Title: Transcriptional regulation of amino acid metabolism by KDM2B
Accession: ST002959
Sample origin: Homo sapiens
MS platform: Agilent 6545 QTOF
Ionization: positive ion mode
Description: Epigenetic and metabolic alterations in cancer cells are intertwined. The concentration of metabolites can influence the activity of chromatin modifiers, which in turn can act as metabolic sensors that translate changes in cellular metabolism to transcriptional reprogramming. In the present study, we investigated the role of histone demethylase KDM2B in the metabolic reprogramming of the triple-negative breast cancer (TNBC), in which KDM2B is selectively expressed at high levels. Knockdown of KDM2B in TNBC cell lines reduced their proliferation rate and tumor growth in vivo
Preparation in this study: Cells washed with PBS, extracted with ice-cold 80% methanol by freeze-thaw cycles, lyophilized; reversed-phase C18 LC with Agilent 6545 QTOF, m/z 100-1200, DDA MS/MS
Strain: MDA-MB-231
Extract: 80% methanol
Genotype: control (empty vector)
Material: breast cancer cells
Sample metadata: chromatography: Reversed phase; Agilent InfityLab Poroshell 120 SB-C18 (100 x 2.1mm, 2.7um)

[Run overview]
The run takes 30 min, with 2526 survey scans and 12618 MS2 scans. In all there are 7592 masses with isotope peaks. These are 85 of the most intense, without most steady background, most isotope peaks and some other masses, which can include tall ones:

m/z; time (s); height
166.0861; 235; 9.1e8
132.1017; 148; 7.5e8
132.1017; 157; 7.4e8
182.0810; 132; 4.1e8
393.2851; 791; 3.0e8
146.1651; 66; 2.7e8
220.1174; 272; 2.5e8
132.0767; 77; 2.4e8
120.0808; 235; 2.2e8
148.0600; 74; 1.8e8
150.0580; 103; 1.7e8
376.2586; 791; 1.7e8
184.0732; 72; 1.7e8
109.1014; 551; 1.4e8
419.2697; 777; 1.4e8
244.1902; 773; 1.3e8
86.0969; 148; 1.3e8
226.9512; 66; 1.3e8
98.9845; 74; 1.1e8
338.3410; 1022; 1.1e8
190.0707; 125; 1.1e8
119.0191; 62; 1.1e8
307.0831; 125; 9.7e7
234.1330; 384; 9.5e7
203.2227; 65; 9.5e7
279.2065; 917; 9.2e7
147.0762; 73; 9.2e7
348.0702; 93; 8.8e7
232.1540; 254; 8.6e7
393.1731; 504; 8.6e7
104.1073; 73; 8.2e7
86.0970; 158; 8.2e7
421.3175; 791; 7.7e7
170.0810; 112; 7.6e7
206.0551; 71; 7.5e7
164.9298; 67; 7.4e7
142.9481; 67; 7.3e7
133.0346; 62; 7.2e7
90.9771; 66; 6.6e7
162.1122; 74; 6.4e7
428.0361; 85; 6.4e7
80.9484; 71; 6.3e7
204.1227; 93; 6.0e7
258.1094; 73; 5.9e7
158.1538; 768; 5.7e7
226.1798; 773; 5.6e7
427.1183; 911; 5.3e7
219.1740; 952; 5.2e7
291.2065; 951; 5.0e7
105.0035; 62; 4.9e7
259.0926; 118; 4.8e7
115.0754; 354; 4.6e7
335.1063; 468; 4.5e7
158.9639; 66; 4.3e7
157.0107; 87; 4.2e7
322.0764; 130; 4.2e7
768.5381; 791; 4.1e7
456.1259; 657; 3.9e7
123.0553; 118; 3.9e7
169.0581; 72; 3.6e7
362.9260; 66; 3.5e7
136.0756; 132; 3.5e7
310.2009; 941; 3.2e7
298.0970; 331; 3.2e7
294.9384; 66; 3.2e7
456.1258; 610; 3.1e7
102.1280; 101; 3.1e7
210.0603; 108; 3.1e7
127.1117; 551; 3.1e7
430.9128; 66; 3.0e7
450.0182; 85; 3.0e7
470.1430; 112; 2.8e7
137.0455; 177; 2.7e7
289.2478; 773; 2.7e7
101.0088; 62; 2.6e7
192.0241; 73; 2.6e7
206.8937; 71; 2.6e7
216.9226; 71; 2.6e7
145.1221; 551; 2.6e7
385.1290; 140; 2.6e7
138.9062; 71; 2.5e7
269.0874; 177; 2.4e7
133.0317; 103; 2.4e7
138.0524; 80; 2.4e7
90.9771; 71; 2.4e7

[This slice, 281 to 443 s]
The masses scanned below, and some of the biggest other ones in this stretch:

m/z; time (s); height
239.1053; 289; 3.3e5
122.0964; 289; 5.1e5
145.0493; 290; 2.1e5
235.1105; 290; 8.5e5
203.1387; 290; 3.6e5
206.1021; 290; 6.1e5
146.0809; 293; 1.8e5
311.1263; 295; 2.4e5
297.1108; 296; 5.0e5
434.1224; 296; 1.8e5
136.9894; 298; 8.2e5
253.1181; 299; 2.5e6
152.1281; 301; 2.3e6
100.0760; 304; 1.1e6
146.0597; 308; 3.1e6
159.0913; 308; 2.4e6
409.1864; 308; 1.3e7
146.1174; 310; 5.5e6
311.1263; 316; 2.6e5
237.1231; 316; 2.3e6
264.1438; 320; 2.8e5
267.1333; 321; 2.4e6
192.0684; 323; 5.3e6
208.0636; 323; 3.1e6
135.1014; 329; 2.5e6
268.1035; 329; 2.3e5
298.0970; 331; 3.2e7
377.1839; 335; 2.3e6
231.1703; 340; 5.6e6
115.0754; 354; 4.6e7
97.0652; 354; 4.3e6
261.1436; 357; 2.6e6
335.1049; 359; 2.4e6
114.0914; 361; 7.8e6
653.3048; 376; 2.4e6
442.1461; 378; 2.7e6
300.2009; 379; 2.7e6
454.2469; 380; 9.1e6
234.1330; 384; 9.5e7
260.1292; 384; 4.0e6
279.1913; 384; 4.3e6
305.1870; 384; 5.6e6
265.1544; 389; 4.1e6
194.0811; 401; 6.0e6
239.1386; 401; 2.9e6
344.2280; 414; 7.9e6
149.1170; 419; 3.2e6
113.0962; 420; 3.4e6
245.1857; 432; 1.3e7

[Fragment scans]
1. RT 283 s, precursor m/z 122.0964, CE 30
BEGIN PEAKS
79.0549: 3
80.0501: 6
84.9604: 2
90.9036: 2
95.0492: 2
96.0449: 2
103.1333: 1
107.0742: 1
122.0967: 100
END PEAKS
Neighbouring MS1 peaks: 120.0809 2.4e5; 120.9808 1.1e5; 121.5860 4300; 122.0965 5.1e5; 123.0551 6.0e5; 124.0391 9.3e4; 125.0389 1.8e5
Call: Precursor loses C3H6 to 80.0501. Composition C8H12N+; not identified further. A better scan would help confirm this. Estimated probability 0.96.

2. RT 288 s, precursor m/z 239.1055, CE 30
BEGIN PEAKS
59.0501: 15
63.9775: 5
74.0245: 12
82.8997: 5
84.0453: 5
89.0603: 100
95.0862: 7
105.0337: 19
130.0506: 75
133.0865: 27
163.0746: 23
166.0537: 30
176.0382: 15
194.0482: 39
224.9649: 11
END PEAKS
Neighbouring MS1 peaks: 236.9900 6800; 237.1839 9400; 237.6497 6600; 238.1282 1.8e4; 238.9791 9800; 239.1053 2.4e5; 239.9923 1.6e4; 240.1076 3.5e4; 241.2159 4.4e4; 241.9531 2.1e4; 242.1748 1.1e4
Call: Precursor loses C2H7N to 194.0482. Likely formula C8H15NO4S ([M+NH4]+, ion C8H19N2O4S+). Estimated probability 0.86.

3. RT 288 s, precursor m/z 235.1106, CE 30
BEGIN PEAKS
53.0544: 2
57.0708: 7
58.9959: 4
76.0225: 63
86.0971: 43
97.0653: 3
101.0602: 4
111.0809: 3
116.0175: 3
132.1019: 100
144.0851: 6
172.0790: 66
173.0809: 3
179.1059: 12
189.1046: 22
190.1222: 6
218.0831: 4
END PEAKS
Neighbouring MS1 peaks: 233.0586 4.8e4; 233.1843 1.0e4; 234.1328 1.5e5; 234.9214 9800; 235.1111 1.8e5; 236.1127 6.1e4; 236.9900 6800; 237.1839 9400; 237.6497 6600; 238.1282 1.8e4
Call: Low-mass fragments fit 132.1019 C6H14NO2+, 86.0971 C5H12N+.

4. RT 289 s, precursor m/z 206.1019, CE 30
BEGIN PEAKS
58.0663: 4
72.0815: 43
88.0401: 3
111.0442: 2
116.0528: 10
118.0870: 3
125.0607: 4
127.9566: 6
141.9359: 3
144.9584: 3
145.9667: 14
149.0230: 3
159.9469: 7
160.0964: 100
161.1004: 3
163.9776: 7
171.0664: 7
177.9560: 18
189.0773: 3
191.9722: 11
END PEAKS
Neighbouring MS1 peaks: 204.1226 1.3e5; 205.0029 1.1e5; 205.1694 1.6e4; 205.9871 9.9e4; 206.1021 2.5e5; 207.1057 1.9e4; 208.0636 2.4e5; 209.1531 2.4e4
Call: Precursor loses CH2O2 to 160.0964. Fragments: 171.0664 C8H11O4+, 160.0964 C7H14NO3+, 72.0815 C4H10N+. Likely formula C8H15NO5 ([M+H]+, ion C8H16NO5+). Estimated probability 0.86.
Structure candidates for C8H15NO5 [M+H]+, most likely first:
CC(C)C(NC(=O)C(O)CO)C(=O)O (in silico), p=0.12
other, p=0.88

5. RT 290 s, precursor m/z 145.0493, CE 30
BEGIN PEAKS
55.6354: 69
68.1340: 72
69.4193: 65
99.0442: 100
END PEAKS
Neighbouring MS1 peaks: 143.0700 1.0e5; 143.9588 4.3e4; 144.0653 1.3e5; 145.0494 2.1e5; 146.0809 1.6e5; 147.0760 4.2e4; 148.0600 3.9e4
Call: Precursor loses CH2O2 to 99.0442. Composition C6H9O4+; not identified further. A better scan would help confirm this. Some main peaks are unassigned, so the spectrum may be mixed.

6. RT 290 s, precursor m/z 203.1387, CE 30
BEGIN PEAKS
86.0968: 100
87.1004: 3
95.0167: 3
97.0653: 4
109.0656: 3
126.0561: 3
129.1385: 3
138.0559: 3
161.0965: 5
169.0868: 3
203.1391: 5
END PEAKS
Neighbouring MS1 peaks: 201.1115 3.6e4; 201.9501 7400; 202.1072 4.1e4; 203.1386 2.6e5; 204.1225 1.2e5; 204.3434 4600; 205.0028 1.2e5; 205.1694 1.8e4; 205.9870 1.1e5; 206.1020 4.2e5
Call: Likely formula C9H18N2O3 ([M+H]+, ion C9H19N2O3+). Estimated probability 0.85. Likely class: Carboxylic acids and derivatives.

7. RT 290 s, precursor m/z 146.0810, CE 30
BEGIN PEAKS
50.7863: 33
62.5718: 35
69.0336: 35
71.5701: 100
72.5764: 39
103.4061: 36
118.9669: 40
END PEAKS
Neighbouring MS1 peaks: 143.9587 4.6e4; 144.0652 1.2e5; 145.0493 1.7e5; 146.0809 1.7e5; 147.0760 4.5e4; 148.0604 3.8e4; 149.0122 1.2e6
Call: Composition C6H12NO3+; not identified further. A better scan would help confirm this. Some main peaks are unassigned, so the spectrum may be mixed.

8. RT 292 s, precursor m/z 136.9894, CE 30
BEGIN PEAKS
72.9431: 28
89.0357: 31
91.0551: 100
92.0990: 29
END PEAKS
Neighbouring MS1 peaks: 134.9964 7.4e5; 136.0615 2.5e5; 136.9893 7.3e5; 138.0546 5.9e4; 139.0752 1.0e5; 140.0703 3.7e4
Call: Reads as iron adduct ion (FeC2H9O3+). A better scan would help confirm this. Estimated probability 0.94.

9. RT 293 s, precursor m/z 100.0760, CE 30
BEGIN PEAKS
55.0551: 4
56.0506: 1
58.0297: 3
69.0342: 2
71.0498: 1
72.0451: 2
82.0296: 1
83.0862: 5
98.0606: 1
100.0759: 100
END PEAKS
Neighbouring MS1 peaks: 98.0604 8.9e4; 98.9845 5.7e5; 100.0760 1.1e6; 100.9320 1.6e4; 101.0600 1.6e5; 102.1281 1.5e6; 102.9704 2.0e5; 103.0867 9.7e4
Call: Precursor loses C2H4 to 72.0451, CH5N to 69.0342, C3H6 to 58.0297, CH3NO to 55.0551. Low-mass fragments fit 98.0606 C5H8NO+, 72.0451 C3H6NO+, 71.0498 C4H7O+, 69.0342 C4H5O+.

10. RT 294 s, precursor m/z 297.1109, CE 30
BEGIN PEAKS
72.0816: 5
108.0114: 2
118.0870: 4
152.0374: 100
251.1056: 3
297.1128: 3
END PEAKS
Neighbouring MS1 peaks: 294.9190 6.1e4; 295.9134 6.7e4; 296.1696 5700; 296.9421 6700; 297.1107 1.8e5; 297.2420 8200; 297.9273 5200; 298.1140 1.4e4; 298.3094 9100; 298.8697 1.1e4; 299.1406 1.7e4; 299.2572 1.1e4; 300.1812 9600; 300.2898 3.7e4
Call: Likely formula C10H20N2O6S ([M+H]+, ion C10H21N2O6S+).

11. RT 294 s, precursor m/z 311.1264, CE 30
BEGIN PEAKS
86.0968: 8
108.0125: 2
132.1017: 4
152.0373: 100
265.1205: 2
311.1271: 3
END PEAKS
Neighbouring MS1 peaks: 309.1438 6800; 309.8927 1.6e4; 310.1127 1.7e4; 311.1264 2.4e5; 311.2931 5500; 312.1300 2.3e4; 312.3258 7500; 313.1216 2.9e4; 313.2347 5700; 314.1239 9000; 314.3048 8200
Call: Likely formula C11H22N2O6S ([M+H]+, ion C11H23N2O6S+).

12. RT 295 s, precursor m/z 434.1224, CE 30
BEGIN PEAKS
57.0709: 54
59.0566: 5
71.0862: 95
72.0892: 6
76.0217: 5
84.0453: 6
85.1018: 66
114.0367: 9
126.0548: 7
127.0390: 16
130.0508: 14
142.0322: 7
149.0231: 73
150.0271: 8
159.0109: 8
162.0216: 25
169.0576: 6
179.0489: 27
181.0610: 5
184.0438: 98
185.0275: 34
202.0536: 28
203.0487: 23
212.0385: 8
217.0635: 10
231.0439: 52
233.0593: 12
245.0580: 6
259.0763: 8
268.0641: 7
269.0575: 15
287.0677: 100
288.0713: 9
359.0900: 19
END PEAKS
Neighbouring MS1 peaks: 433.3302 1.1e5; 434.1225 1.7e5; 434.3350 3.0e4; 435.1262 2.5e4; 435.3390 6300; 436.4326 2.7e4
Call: Precursor loses C8H13NO5 to 231.0439. Best ion formula, uncertain: C16H24N3O9S+. The call may need more than this one scan. Estimated probability 0.77.

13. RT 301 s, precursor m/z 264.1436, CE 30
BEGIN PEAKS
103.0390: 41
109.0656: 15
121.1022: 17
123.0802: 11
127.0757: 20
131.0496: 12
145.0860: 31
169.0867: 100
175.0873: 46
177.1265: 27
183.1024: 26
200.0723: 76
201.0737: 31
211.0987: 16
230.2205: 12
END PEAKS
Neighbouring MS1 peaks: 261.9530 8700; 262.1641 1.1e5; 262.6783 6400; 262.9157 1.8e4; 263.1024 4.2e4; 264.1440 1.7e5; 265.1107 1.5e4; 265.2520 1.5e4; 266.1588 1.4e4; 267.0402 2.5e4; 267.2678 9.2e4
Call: Likely formula C11H18O6 ([M+NH4]+, ion C11H22NO6+). Estimated probability 0.87.

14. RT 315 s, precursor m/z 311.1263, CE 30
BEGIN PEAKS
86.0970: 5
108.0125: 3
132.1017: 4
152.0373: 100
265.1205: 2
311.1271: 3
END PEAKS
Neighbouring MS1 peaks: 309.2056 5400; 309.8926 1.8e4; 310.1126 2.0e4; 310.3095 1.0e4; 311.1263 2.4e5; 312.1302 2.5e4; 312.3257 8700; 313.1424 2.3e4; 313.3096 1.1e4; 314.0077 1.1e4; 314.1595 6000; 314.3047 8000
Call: Likely formula C11H22N2O6S ([M+H]+, ion C11H23N2O6S+).

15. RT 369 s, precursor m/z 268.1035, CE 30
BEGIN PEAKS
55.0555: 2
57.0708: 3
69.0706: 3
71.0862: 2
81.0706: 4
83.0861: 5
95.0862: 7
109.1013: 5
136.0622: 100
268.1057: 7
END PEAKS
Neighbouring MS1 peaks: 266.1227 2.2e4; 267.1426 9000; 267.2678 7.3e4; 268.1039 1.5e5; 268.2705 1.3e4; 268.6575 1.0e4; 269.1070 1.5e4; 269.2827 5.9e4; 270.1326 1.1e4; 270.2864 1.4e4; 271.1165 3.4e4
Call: Precursor loses C5H8O4 to 136.0622. Fragment formulas: 136.0622 C5H6N5+, 95.0862 C7H11+, 83.0861 C6H11+. [M+H]+ of C10H13N5O4; probably Adenosine, Nc1ncnc2c1ncn2C1OC(CO)C(O)C1O or a near isomer. Estimated probability 0.80. Likely class: Purine nucleosides.
Structure candidates for C10H13N5O4 [M+H]+, most likely first:
Adenosine, Nc1ncnc2c1ncn2C1OC(CO)C(O)C1O, p=0.40
other, p=0.60

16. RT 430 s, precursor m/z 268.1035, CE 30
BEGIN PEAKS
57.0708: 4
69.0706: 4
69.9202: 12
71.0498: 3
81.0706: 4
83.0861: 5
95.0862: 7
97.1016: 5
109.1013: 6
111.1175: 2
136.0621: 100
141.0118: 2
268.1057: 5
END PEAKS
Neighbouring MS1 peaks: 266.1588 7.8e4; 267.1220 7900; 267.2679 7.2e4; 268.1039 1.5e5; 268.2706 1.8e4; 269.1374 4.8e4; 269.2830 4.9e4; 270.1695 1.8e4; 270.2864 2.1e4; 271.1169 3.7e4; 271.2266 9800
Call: Precursor loses C5H8O4 to 136.0621. [M+H]+ of C10H13N5O4; probably Adenosine, Nc1ncnc2c1ncn2C1OC(CO)C(O)C1O or a near isomer. Estimated probability 0.79.
Structure candidates for C10H13N5O4 [M+H]+, most likely first:
Adenosine, Nc1ncnc2c1ncn2C1OC(CO)C(O)C1O, p=0.39
other, p=0.61

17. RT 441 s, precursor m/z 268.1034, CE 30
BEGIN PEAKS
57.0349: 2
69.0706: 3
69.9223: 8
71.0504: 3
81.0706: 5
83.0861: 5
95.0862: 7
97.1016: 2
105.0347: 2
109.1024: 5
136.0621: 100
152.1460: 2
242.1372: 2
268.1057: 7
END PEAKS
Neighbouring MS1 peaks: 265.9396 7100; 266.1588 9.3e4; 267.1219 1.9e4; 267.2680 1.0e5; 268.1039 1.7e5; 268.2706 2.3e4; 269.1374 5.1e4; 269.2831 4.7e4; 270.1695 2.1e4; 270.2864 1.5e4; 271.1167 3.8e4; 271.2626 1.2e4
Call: Precursor loses C5H8O4 to 136.0621. [M+H]+ of C10H13N5O4; probably Adenosine, Nc1ncnc2c1ncn2C1OC(CO)C(O)C1O or a near isomer. Estimated probability 0.79.
Structure candidates for C10H13N5O4 [M+H]+, most likely first:
Adenosine, Nc1ncnc2c1ncn2C1OC(CO)C(O)C1O, p=0.39
other, p=0.61

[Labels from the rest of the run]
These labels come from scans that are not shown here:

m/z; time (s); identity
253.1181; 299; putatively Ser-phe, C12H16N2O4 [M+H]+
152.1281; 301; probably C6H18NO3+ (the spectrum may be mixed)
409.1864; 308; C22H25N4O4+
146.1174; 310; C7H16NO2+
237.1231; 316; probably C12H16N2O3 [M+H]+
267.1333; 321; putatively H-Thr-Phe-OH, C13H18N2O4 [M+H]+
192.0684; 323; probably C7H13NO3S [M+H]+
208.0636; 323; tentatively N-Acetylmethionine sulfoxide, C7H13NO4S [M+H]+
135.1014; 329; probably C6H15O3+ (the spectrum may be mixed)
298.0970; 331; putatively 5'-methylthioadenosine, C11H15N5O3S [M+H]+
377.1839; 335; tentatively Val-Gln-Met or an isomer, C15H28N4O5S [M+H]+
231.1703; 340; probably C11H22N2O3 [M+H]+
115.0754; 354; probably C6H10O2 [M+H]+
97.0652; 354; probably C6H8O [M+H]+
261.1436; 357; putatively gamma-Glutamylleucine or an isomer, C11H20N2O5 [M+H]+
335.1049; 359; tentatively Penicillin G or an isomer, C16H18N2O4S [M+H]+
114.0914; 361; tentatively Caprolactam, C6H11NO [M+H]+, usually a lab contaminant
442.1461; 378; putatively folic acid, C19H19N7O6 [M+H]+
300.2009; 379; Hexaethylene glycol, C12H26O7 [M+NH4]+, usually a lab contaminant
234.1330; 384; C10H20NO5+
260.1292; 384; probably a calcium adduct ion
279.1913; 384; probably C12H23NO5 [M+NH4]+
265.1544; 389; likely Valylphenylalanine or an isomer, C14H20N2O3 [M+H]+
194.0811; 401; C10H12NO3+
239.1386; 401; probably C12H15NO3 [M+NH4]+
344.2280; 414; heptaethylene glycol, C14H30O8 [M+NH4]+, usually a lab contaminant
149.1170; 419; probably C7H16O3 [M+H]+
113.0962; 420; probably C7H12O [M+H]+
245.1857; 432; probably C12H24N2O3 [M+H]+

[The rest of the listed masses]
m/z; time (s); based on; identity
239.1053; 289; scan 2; probably C8H15NO4S [M+NH4]+
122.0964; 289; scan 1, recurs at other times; probably C8H12N+ (perhaps background, or a peak's tail)
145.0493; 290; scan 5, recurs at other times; probably C6H9O4+ (the spectrum may be mixed) (perhaps background, or a peak's tail)
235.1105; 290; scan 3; unassigned
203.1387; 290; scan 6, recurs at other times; probably C9H18N2O3 [M+H]+ (perhaps background, or a peak's tail)
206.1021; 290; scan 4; probably C8H15NO5 [M+H]+
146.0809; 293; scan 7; probably C6H12NO3+ (the spectrum may be mixed)
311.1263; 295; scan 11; probably C11H22N2O6S [M+H]+
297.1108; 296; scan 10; probably C10H20N2O6S [M+H]+
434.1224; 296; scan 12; tentatively C16H24N3O9S+
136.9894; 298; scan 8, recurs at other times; probably an iron adduct ion (perhaps background, or a peak's tail)
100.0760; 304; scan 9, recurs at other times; unassigned (perhaps background, or a peak's tail)
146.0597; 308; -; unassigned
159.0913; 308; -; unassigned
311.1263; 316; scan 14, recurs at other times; probably C11H22N2O6S [M+H]+ (perhaps background, or a peak's tail)
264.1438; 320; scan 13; probably C11H18O6 [M+NH4]+
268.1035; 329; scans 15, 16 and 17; likely Adenosine or an isomer, C10H13N5O4 [M+H]+
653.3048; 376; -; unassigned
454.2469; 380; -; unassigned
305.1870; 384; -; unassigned